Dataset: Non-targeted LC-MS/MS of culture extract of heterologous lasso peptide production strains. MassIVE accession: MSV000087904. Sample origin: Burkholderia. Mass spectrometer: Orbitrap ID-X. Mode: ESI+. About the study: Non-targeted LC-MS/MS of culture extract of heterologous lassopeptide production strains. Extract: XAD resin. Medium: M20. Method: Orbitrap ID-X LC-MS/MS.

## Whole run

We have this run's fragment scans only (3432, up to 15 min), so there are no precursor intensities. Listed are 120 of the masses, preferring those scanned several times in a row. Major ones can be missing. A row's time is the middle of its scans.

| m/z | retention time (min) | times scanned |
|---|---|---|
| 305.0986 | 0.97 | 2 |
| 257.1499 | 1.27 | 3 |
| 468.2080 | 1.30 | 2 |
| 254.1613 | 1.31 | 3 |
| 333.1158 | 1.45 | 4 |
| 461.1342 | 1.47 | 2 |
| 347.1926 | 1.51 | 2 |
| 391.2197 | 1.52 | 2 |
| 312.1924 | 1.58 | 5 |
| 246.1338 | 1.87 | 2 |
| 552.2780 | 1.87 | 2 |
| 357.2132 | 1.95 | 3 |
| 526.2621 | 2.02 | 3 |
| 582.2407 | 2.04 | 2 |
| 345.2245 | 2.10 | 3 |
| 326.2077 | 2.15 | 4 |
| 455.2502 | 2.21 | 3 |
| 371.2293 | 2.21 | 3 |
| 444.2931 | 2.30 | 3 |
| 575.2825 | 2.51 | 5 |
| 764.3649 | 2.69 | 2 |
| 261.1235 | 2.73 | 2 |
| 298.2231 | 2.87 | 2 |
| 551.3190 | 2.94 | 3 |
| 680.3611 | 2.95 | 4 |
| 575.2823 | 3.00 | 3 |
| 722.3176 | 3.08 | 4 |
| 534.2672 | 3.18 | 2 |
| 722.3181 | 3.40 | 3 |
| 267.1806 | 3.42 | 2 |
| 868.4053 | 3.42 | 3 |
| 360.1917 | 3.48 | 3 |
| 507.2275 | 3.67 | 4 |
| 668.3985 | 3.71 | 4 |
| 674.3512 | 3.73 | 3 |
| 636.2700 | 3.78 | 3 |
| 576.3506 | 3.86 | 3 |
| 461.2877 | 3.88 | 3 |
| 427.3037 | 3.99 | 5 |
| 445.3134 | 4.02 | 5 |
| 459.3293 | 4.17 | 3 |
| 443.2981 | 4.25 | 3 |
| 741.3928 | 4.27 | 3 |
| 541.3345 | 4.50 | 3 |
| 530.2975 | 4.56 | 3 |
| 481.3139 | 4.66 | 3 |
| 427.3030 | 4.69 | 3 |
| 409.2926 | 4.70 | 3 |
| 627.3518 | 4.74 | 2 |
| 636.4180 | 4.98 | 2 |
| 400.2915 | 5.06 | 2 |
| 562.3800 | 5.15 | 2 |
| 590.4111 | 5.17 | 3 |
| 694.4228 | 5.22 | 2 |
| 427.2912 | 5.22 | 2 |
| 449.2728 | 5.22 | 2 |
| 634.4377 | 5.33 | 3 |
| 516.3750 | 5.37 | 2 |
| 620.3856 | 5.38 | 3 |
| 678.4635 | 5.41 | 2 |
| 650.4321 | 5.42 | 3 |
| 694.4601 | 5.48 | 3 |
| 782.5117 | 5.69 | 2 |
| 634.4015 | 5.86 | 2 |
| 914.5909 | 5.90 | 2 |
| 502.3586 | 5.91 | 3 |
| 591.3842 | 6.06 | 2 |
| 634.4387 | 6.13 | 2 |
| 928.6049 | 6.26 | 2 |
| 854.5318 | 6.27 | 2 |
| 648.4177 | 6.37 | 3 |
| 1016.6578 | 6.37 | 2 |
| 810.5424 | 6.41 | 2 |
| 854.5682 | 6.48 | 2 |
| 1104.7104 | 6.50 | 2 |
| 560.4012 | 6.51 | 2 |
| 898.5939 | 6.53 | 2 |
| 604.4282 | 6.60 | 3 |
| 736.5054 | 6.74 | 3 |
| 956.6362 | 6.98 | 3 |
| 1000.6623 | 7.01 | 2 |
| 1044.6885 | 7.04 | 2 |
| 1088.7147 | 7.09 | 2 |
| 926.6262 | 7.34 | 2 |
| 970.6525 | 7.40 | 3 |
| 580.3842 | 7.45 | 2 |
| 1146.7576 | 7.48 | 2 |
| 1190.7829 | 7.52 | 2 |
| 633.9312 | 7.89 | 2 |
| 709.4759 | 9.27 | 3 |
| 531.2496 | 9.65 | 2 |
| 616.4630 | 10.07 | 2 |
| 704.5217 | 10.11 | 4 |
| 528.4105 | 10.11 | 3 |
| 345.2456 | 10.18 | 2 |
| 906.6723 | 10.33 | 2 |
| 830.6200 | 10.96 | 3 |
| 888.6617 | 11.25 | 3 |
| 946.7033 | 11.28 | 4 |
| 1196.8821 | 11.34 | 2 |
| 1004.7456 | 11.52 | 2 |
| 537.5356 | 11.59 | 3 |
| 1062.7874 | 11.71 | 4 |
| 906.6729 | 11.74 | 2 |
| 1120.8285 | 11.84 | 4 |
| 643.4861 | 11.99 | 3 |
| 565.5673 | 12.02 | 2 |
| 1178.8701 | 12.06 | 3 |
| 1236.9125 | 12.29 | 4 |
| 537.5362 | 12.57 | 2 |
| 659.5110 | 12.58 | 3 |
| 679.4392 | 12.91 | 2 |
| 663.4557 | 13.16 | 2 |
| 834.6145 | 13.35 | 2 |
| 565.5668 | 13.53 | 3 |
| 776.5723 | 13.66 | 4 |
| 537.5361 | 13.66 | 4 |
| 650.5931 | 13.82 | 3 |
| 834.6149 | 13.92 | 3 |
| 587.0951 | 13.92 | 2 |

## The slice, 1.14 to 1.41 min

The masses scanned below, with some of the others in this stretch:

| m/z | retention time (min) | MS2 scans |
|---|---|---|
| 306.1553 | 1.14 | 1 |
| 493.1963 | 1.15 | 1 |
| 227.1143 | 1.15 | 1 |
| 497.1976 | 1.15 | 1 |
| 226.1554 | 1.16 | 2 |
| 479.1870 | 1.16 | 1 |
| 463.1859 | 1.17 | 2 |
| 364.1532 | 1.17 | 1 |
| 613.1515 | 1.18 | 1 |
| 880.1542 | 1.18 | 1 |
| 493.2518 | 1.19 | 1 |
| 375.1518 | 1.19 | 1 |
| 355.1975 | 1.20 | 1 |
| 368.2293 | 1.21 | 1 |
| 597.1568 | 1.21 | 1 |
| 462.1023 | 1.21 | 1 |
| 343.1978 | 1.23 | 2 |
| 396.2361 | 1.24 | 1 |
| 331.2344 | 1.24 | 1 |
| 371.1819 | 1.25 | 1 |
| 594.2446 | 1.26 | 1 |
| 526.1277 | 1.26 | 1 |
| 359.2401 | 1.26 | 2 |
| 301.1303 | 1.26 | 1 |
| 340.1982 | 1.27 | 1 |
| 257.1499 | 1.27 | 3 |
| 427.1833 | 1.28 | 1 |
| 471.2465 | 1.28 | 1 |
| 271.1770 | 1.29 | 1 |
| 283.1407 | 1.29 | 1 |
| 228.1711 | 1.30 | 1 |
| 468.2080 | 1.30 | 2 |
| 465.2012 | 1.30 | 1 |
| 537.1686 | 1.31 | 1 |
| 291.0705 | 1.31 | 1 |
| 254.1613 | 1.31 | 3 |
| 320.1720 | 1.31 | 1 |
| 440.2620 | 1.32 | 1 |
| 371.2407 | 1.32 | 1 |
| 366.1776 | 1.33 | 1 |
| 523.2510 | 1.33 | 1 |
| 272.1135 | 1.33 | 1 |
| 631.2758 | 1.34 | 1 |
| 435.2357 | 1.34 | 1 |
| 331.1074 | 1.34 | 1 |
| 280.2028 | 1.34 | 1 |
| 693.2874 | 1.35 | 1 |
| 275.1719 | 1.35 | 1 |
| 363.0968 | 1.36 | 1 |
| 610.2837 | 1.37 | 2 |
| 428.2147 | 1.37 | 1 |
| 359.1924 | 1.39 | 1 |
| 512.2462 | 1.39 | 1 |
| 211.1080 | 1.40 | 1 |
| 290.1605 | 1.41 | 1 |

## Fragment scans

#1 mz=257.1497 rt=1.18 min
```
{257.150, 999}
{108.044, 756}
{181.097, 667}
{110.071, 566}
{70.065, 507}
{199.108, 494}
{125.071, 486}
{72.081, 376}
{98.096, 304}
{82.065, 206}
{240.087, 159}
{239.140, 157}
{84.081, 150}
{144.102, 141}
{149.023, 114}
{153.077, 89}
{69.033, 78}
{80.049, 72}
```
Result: Ion formula probably C12H21N2O4+.
Peak formulas, by exact mass:
257.150 C12H21N2O4+ precursor
239.140 C12H19N2O3+
199.108 C9H15N2O3+
181.097 C9H13N2O2+
144.102 C7H14NO2+
125.071 C6H9N2O+
108.044 C6H6NO+
98.096 C6H12N+
84.081 C5H10N+
82.065 C5H8N+
80.049 C5H6N+
72.081 C4H10N+
70.065 C4H8N+
69.033 C4H5O+

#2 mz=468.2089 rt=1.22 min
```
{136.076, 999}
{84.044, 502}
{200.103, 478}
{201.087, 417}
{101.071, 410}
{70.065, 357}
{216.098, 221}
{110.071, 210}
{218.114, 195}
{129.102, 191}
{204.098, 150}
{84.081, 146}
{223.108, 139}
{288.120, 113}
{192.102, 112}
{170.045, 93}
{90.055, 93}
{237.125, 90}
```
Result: Ion formula probably C20H30N5O8+.
Ranked candidates for C20H29N5O8 [M+H]+:
CC(NC(=O)C(CC(N)=O)NC(=O)C(NC(=O)C(N)Cc1ccc(O)cc1)C(C)O)C(=O)O 10%
something else 90%
Peak formulas, by exact mass:
223.108 C11H15N2O3+
218.114 C8H16N3O4+
216.098 C8H14N3O4+
204.098 C7H14N3O4+
201.087 C8H13N2O4+
200.103 C8H14N3O3+
192.102 C11H14NO2+
170.045 C7H8NO4+
136.076 C8H10NO+
129.102 C6H13N2O+
110.071 C5H8N3+
101.071 C4H9N2O+
90.055 C3H8NO2+
84.081 C5H10N+
84.044 C4H6NO+
70.065 C4H8N+

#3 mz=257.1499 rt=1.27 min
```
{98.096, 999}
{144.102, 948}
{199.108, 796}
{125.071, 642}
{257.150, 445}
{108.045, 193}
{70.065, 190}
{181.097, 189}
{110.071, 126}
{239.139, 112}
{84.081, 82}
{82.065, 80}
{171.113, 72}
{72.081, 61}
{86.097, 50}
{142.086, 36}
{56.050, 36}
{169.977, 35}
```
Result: The ion is C12H21N2O4+.
Peak formulas, by exact mass:
257.150 C12H21N2O4+ precursor
239.139 C12H19N2O3+
199.108 C9H15N2O3+
181.097 C9H13N2O2+
171.113 C8H15N2O2+
144.102 C7H14NO2+
125.071 C6H9N2O+
108.045 C6H6NO+
98.096 C6H12N+
86.097 C5H12N+
84.081 C5H10N+
82.065 C5H8N+
72.081 C4H10N+
70.065 C4H8N+

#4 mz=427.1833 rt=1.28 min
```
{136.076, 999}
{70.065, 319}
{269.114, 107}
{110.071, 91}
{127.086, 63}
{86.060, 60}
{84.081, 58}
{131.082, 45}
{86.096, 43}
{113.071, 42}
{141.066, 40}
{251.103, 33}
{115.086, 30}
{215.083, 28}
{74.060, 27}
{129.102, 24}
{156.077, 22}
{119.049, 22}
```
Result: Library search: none. Candidate ion formulas, none certain: C18H27N4O8+ 0.21. Fragments with one fitting formula: 136.076 C8H10NO+, 127.086 C6H11N2O+, 110.071 C5H8N3+, 86.060 C4H8NO+, 84.081 C5H10N+, 70.065 C4H8N+. Commonly read as 136.076 (tyrosine immonium), 70.065 (proline immonium), though other structures fit.

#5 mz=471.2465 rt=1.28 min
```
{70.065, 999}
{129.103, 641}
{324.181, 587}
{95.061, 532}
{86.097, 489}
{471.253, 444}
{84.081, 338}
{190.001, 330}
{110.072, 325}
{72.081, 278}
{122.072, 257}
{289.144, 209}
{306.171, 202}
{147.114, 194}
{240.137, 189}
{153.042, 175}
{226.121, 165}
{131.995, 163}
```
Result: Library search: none. No formula scored well. Fragments with one fitting formula: 95.061 C5H7N2+, 86.097 C5H12N+, 84.081 C5H10N+, 72.081 C4H10N+, 70.065 C4H8N+. Commonly read as 86.097 (leucine or isoleucine immonium), 84.081 (lysine or pipecolate immonium), 70.065 (proline immonium), though other structures fit.

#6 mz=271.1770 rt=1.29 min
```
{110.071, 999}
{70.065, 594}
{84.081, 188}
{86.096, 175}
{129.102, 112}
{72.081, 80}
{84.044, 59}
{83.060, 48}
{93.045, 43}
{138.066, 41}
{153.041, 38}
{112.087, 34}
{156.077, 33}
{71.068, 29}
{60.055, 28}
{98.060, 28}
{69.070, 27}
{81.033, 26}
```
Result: Ion formula probably C12H23N4O3+.
Peak formulas, by exact mass:
138.066 C6H8N3O+
129.102 C6H13N2O+
110.071 C5H8N3+
93.045 C5H5N2+
86.096 C5H12N+
84.081 C5H10N+
84.044 C4H6NO+
83.060 C4H7N2+
72.081 C4H10N+
70.065 C4H8N+

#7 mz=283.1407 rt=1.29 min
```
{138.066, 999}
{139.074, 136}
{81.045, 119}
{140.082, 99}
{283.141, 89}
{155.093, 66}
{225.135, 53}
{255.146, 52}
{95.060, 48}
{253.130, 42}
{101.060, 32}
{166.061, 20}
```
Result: Likely formula C12H18N4O4 ([M+H]+, ion C12H19N4O4+).
Peak formulas, by exact mass:
283.141 C12H19N4O4+ precursor
255.146 C11H19N4O3+
253.130 C11H17N4O3+
225.135 C10H17N4O2+
155.093 C6H11N4O+
140.082 C6H10N3O+
139.074 C6H9N3O+•
138.066 C6H8N3O+
95.060 C5H7N2+
81.045 C4H5N2+

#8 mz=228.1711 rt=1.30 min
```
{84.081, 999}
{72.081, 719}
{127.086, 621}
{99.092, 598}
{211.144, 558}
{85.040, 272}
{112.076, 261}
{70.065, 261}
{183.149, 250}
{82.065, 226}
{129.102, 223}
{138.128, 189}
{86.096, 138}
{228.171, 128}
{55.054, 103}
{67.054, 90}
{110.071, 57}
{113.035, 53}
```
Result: The ion is C11H22N3O2+.
Peak formulas, by exact mass:
228.171 C11H22N3O2+ precursor
211.144 C11H19N2O2+
183.149 C10H19N2O+
138.128 C9H16N+
129.102 C6H13N2O+
127.086 C6H11N2O+
113.035 C4H5N2O2+
112.076 C6H10NO+
110.071 C5H8N3+
99.092 C5H11N2+
86.096 C5H12N+
85.040 C3H5N2O+
84.081 C5H10N+
82.065 C5H8N+
72.081 C4H10N+
70.065 C4H8N+
67.054 C5H7+
55.054 C4H7+

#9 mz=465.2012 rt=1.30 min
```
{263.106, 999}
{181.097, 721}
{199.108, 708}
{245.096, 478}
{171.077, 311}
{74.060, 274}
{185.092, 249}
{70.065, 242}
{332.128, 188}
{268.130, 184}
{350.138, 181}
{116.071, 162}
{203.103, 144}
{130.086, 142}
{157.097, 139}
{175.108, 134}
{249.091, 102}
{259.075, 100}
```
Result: Likely formula C18H32N4O8S ([M+H]+, ion C18H33N4O8S+). Class: Polypeptides.
Ranked candidates for C18H32N4O8S [M+H]+:
CC(O)C(N)C(=O)NC(C(=O)NC(CCS(C)=O)C(=O)N1CCCC1C(=O)O)C(C)O (in silico) 10%
something else 90%
Peak formulas, by exact mass:
350.138 C13H24N3O6S+
332.128 C13H22N3O5S+
268.130 C12H18N3O4+
263.106 C10H19N2O4S+
259.075 C10H15N2O4S+
203.103 C8H15N2O4+
199.108 C9H15N2O3+
185.092 C8H13N2O3+
181.097 C9H13N2O2+
175.108 C7H15N2O3+
171.077 C7H11N2O3+
157.097 C7H13N2O2+
130.086 C6H12NO2+
116.071 C5H10NO2+
74.060 C3H8NO+
70.065 C4H8N+

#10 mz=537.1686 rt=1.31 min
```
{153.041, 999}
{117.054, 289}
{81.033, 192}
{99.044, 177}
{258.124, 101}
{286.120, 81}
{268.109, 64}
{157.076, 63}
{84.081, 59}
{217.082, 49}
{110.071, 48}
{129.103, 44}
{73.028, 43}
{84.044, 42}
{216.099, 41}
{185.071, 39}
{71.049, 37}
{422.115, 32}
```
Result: Ion formula probably C20H25N8O10+. This ion alone may not settle the call.
Peak formulas, by exact mass:
258.124 C14H16N3O2+
217.082 C8H13N2O5+
157.076 C10H9N2+
153.041 C5H5N4O2+
129.103 C6H13N2O+
117.054 C5H9O3+
110.071 C5H8N3+
99.044 C5H7O2+
84.081 C5H10N+
84.044 C4H6NO+
81.033 C5H5O+
73.028 C3H5O2+

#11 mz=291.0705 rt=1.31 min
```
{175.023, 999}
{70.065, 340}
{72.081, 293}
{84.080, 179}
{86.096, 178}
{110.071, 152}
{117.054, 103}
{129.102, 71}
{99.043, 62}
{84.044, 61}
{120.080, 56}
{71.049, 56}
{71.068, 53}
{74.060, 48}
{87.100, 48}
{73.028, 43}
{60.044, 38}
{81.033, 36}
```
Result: Likely formula C10H12N4O5 ([M+Na]+, ion C10H12N4NaO5+).
Ranked candidates for C10H12N4O5 [M+Na]+:
O=c1[nH]c(=O)c2ncn(C3CC(O)C(CO)O3)c2[nH]1 15%
xanthosine, O=c1nc(O)c2c(ncn2C2CC(O)C(CO)O2)[nH]1 5%
something else 80%
Peak formulas, by exact mass:
175.023 C5H4N4NaO2+
120.080 C8H10N+
117.054 C5H9O3+
110.071 C5H8N3+
99.043 C5H7O2+
84.080 C5H10N+
84.044 C4H6NO+
74.060 C3H8NO+
73.028 C3H5O2+
72.081 C4H10N+
71.049 C4H7O+
70.065 C4H8N+

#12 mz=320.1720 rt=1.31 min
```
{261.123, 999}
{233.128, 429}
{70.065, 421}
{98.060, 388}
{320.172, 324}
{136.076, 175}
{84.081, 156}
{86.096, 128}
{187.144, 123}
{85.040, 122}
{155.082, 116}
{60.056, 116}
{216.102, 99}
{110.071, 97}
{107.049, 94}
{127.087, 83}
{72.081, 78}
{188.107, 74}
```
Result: Likely formula C15H21N5O3 ([M+H]+, ion C15H22N5O3+).
Ranked candidates for C15H21N5O3 [M+H]+:
N=C(N)NCCCC1NC(=O)C(Cc2ccc(O)cc2)NC1=O 50%
something else 50%
Peak formulas, by exact mass:
320.172 C15H22N5O3+ precursor
261.123 C14H17N2O3+
233.128 C13H17N2O2+
216.102 C13H14NO2+
188.107 C12H14NO+
187.144 C9H19N2O2+
155.082 C7H11N2O2+
136.076 C8H10NO+
127.087 C6H11N2O+
110.071 C5H8N3+
107.049 C7H7O+
98.060 C5H8NO+
86.096 C5H12N+
85.040 C3H5N2O+
84.081 C5H10N+
72.081 C4H10N+
70.065 C4H8N+

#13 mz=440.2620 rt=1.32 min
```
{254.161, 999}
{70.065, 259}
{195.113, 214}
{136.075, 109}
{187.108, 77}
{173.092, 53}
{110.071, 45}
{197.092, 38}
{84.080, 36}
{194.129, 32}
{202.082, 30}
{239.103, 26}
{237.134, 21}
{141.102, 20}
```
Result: Ion formula probably C19H34N7O5+.
Ranked candidates for C19H33N7O5 [M+H]+:
CC(NC(=O)C(CCCNC(=N)N)NC(=O)C1CCCN1)C(=O)N1CCCC1C(=O)O (in silico) 4%
CC(NC(=O)C(CCCNC(=N)N)NC(=O)C1CCCN1C(=O)C1CCCN1)C(=O)O (in silico) 3%
CC(NC(=O)C1CCCN1C(=O)C(CCCNC(=N)N)NC(=O)C1CCCN1)C(=O)O (in silico) 3%
something else 90%
Peak formulas, by exact mass:
254.161 C11H20N5O2+
195.113 C10H15N2O2+
187.108 C8H15N2O3+
173.092 C7H13N2O3+
136.075 C8H10NO+
110.071 C5H8N3+
70.065 C4H8N+

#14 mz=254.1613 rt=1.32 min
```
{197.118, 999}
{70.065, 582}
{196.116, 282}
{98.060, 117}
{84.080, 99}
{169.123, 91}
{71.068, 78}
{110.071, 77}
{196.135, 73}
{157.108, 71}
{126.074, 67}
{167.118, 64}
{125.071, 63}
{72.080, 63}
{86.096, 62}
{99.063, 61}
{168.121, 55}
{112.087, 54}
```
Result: The ion is C11H20N5O2+. This scan alone may not settle the call. Much of the strong signal is not assigned to this ion.

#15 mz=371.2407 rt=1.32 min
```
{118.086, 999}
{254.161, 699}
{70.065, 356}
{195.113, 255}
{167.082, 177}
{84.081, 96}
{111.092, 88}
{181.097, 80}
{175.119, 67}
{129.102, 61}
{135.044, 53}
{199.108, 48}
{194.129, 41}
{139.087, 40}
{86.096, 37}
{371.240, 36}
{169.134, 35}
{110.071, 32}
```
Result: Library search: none. Candidate ion formulas, none certain: C16H31N6O4+ 0.23. Fragments with one fitting formula: 167.082 C8H11N2O2+, 129.102 C6H13N2O+, 118.086 C5H12NO2+, 111.092 C6H11N2+, 84.081 C5H10N+, 70.065 C4H8N+. Commonly read as 70.065 (proline immonium), though other structures fit.

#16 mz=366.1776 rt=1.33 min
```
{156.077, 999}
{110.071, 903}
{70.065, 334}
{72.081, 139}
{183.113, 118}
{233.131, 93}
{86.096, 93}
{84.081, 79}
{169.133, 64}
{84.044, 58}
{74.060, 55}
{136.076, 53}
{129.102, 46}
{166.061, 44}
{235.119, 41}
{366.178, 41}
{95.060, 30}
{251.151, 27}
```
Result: Ion formula probably C16H24N5O5+.
Peak formulas, by exact mass:
366.178 C16H24N5O5+ precursor
235.119 C11H15N4O2+
183.113 C9H15N2O2+
169.133 C9H17N2O+
166.061 C7H8N3O2+
156.077 C6H10N3O2+
136.076 C8H10NO+
129.102 C6H13N2O+
110.071 C5H8N3+
86.096 C5H12N+
84.081 C5H10N+
84.044 C4H6NO+
74.060 C3H8NO+
72.081 C4H10N+
70.065 C4H8N+

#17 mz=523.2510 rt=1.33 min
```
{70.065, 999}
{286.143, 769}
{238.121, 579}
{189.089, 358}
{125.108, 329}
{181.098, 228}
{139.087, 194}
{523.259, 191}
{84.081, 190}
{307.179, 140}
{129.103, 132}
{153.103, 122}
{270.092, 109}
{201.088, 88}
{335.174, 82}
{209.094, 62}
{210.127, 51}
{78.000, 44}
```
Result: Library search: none. No formula scored well. Fragments with one fitting formula: 139.087 C7H11N2O+, 129.103 C6H13N2O+, 84.081 C5H10N+, 70.065 C4H8N+. Commonly read as 84.081 (lysine or pipecolate immonium), 70.065 (proline immonium), though other structures fit.

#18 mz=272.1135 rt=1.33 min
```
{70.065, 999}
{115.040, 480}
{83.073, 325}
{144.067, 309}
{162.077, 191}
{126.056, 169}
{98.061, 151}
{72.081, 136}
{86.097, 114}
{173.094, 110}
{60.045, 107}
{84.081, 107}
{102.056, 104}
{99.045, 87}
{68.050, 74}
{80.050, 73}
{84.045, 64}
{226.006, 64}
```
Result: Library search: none. No formula scored well. Neutral losses: C6H10O4 to 126.056. Fragments with one fitting formula: 162.077 C7H8N5+, 102.056 C4H8NO2+, 99.045 C5H7O2+, 98.061 C5H8NO+, 86.097 C5H12N+, 84.081 C5H10N+, 84.045 C4H6NO+, 80.050 C5H6N+, 72.081 C4H10N+, 70.065 C4H8N+, 68.050 C4H6N+, 60.045 C2H6NO+. Commonly read as 70.065 (proline immonium), though other structures fit.

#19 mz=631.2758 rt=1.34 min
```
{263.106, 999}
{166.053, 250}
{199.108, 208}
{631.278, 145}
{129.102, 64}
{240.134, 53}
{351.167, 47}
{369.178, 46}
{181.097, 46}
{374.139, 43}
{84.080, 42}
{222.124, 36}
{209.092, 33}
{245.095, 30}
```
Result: Likely formula C26H42N6O10S ([M+H]+, ion C26H43N6O10S+).
Ranked candidates for C26H42N6O10S [M+H]+:
CS(=O)CCC(NC(=O)C1CCCN1C(=O)C(CCC(=O)O)NC(=O)C(CCCCN)NC(=O)C1CCC(=O)N1)C(=O)O (in silico) 21%
something else 79%
Peak formulas, by exact mass:
631.278 C26H43N6O10S+ precursor
369.178 C16H25N4O6+
351.167 C16H23N4O5+
240.134 C11H18N3O3+
199.108 C9H15N2O3+
181.097 C9H13N2O2+
166.053 C5H12NO3S+
129.102 C6H13N2O+
84.080 C5H10N+

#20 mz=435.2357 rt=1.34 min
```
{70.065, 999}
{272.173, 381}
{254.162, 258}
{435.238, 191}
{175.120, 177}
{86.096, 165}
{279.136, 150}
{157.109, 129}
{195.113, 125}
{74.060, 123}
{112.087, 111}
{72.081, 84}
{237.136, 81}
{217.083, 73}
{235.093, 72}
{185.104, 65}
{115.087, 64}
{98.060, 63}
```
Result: Ion formula probably C20H31N6O5+.
Ranked candidates for C20H30N6O5 [M+H]+:
Arg-Pro-Tyr, NC(N)=NCCCC(N)C(=O)N1CCCC1C(=O)NC(Cc1ccc(O)cc1)C(=O)O 19%
tyrosylprolylarginine, NC(N)=NCCCC(NC(=O)C1CCCN1C(=O)C(N)Cc1ccc(O)cc1)C(=O)O 16%
Pro-Arg-Tyr, NC(N)=NCCCC(NC(=O)C1CCCN1)C(=O)NC(Cc1ccc(O)cc1)C(=O)O 6%
Pro-Tyr-Arg, NC(N)=NCCCC(NC(=O)C(Cc1ccc(O)cc1)NC(=O)C1CCCN1)C(=O)O 5%
something else 54%
Peak formulas, by exact mass:
435.238 C20H31N6O5+ precursor
279.136 C17H17N3O+•
235.093 C9H11N6O2+
195.113 C10H15N2O2+
185.104 C7H13N4O2+
175.120 C6H15N4O2+
157.109 C6H13N4O+
115.087 C5H11N2O+
112.087 C5H10N3+
98.060 C5H8NO+
86.096 C5H12N+
74.060 C3H8NO+
72.081 C4H10N+
70.065 C4H8N+

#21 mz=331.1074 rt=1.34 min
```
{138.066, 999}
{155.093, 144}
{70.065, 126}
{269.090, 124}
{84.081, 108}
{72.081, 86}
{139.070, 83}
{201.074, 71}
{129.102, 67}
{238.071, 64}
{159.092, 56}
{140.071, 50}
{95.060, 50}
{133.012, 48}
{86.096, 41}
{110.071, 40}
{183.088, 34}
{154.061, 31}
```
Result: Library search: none. Candidate ion formulas, none certain: C12H19N4O5S+ 0.17. Fragments with one fitting formula: 159.092 C10H11N2+, 140.071 C7H10NO2+, 138.066 C6H8N3O+, 129.102 C6H13N2O+, 84.081 C5H10N+, 72.081 C4H10N+, 70.065 C4H8N+.

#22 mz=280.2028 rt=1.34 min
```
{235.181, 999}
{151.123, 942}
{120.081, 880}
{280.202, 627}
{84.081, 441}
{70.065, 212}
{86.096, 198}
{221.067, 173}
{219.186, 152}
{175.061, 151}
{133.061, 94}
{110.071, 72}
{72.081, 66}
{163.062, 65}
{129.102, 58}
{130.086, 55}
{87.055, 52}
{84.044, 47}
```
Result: Ion formula probably C15H26N3O2+.
Peak formulas, by exact mass:
280.202 C15H26N3O2+ precursor
235.181 C14H23N2O+
219.186 C14H23N2+
151.123 C9H15N2+
130.086 C6H12NO2+
129.102 C6H13N2O+
120.081 C8H10N+
110.071 C5H8N3+
87.055 C3H7N2O+
86.096 C5H12N+
84.081 C5H10N+
84.044 C4H6NO+
72.081 C4H10N+
70.065 C4H8N+

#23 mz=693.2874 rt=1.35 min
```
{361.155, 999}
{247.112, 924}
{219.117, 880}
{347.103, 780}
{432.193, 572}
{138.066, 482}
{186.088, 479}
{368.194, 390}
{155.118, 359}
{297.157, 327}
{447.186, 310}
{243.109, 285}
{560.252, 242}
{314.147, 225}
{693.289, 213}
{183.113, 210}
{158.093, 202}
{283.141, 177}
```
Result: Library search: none. No formula scored well. Fragments with one fitting formula: 155.118 C8H15N2O+, 138.066 C6H8N3O+.

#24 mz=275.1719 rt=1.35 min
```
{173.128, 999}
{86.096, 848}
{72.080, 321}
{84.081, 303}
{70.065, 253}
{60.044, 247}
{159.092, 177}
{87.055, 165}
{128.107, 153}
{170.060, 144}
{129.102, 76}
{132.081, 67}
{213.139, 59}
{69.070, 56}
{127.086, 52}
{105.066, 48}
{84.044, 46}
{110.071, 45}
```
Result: Likely formula C11H22N4O4 ([M+H]+, ion C11H23N4O4+).
Ranked candidates for C11H22N4O4 [M+H]+:
CCC(C)C(NC(=O)C(N)CO)C(=O)NCC(N)=O (in silico) 16%
CC(C)CC(NC(=O)C(N)CO)C(=O)NCC(N)=O 10%
something else 74%
Peak formulas, by exact mass:
173.128 C8H17N2O2+
159.092 C10H11N2+
132.081 C9H10N+
129.102 C6H13N2O+
128.107 C7H14NO+
127.086 C6H11N2O+
110.071 C5H8N3+
105.066 C3H9N2O2+
87.055 C3H7N2O+
86.096 C5H12N+
84.081 C5H10N+
84.044 C4H6NO+
72.080 C4H10N+
70.065 C4H8N+
69.070 C5H9+
60.044 C2H6NO+

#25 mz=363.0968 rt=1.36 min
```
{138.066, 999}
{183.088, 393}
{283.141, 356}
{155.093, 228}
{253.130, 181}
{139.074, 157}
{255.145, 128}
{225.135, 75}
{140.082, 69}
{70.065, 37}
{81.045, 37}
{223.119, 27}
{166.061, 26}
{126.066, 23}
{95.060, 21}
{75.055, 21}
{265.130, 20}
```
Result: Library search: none. Candidate ion formulas, none certain: C12H19N4O7S+ 0.15. Neutral losses: SO3 to 283.141. Fragments with one fitting formula: 155.093 C6H11N4O+, 140.082 C6H10N3O+, 138.066 C6H8N3O+.

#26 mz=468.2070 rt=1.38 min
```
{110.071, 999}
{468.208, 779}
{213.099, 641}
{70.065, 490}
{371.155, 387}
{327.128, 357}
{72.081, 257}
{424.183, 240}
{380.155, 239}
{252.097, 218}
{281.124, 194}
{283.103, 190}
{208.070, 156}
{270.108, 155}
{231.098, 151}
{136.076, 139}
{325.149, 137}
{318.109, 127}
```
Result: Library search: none. No formula scored well. Fragments with one fitting formula: 136.076 C8H10NO+, 110.071 C5H8N3+, 72.081 C4H10N+, 70.065 C4H8N+. Commonly read as 110.071 (histidine immonium), 70.065 (proline immonium), though other structures fit.

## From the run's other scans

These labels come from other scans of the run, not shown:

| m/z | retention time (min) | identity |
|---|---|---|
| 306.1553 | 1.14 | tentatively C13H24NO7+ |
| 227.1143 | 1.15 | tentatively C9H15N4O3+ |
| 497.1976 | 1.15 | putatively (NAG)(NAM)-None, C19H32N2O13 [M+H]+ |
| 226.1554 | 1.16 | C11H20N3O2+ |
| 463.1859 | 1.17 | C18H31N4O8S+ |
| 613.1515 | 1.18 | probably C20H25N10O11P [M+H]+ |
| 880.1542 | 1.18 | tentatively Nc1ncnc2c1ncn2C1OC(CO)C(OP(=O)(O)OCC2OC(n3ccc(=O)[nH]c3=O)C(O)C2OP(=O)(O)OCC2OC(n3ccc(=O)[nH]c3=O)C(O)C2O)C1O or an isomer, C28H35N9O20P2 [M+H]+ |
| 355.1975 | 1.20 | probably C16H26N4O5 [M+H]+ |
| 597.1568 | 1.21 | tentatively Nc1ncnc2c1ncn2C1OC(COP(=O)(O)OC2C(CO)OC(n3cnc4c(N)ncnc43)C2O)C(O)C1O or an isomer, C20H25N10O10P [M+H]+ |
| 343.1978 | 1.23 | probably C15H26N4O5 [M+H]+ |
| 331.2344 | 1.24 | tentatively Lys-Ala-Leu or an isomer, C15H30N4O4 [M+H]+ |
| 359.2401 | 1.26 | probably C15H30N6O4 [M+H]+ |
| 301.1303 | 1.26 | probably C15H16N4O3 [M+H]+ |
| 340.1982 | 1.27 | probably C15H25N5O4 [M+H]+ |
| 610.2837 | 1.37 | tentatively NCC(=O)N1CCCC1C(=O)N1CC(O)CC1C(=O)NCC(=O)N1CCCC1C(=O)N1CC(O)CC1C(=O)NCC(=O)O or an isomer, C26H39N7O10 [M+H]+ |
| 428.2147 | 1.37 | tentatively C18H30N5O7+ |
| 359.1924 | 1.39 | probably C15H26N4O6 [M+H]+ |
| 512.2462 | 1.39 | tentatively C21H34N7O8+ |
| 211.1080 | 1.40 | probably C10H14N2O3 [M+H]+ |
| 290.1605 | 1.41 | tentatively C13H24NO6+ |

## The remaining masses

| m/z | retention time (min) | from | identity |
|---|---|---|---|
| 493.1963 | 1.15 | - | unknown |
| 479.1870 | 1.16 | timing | probably [M+H-H2O]+ of the molecule that gives 497.1976 (putatively (NAG)(NAM)-None) |
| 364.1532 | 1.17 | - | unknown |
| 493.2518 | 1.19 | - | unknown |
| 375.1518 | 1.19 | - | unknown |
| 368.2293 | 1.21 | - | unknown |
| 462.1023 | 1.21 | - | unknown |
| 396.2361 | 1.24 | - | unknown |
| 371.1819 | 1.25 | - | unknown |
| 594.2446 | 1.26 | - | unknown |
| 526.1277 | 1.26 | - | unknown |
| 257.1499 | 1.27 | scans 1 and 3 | tentatively C12H21N2O4+ |
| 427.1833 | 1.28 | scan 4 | unknown |
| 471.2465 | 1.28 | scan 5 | unknown |
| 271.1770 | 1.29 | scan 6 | tentatively C12H23N4O3+ |
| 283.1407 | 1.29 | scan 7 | probably C12H18N4O4 [M+H]+ |
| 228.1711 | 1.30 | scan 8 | C11H22N3O2+ |
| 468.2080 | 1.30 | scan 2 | tentatively C20H30N5O8+ |
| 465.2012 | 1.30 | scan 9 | probably C18H32N4O8S [M+H]+ |
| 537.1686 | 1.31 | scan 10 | tentatively C20H25N8O10+ |
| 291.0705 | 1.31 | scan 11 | probably C10H12N4O5 [M+Na]+ |
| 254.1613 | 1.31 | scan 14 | probably C11H20N5O2+ (the spectrum may be mixed) |
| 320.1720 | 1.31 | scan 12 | probably C15H21N5O3 [M+H]+ |
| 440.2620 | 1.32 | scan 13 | tentatively C19H34N7O5+ |
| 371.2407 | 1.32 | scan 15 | unknown |
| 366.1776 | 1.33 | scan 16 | tentatively C16H24N5O5+ |
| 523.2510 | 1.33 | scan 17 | unknown |
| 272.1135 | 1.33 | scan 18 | unknown |
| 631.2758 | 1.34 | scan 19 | probably C26H42N6O10S [M+H]+ |
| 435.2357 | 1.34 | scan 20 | tentatively C20H31N6O5+ |
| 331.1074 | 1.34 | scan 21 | unknown |
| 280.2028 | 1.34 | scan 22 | tentatively C15H26N3O2+ |
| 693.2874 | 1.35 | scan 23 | unknown |
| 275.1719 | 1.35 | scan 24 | probably C11H22N4O4 [M+H]+ |
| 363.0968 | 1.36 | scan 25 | unknown |

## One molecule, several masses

- At 1.15 min, 2 masses probably come from one molecule, putatively (NAG)(NAM)-None (C19H32N2O13): 497.1976 [M+H]+ and 479.1870 [M+H-H2O]+.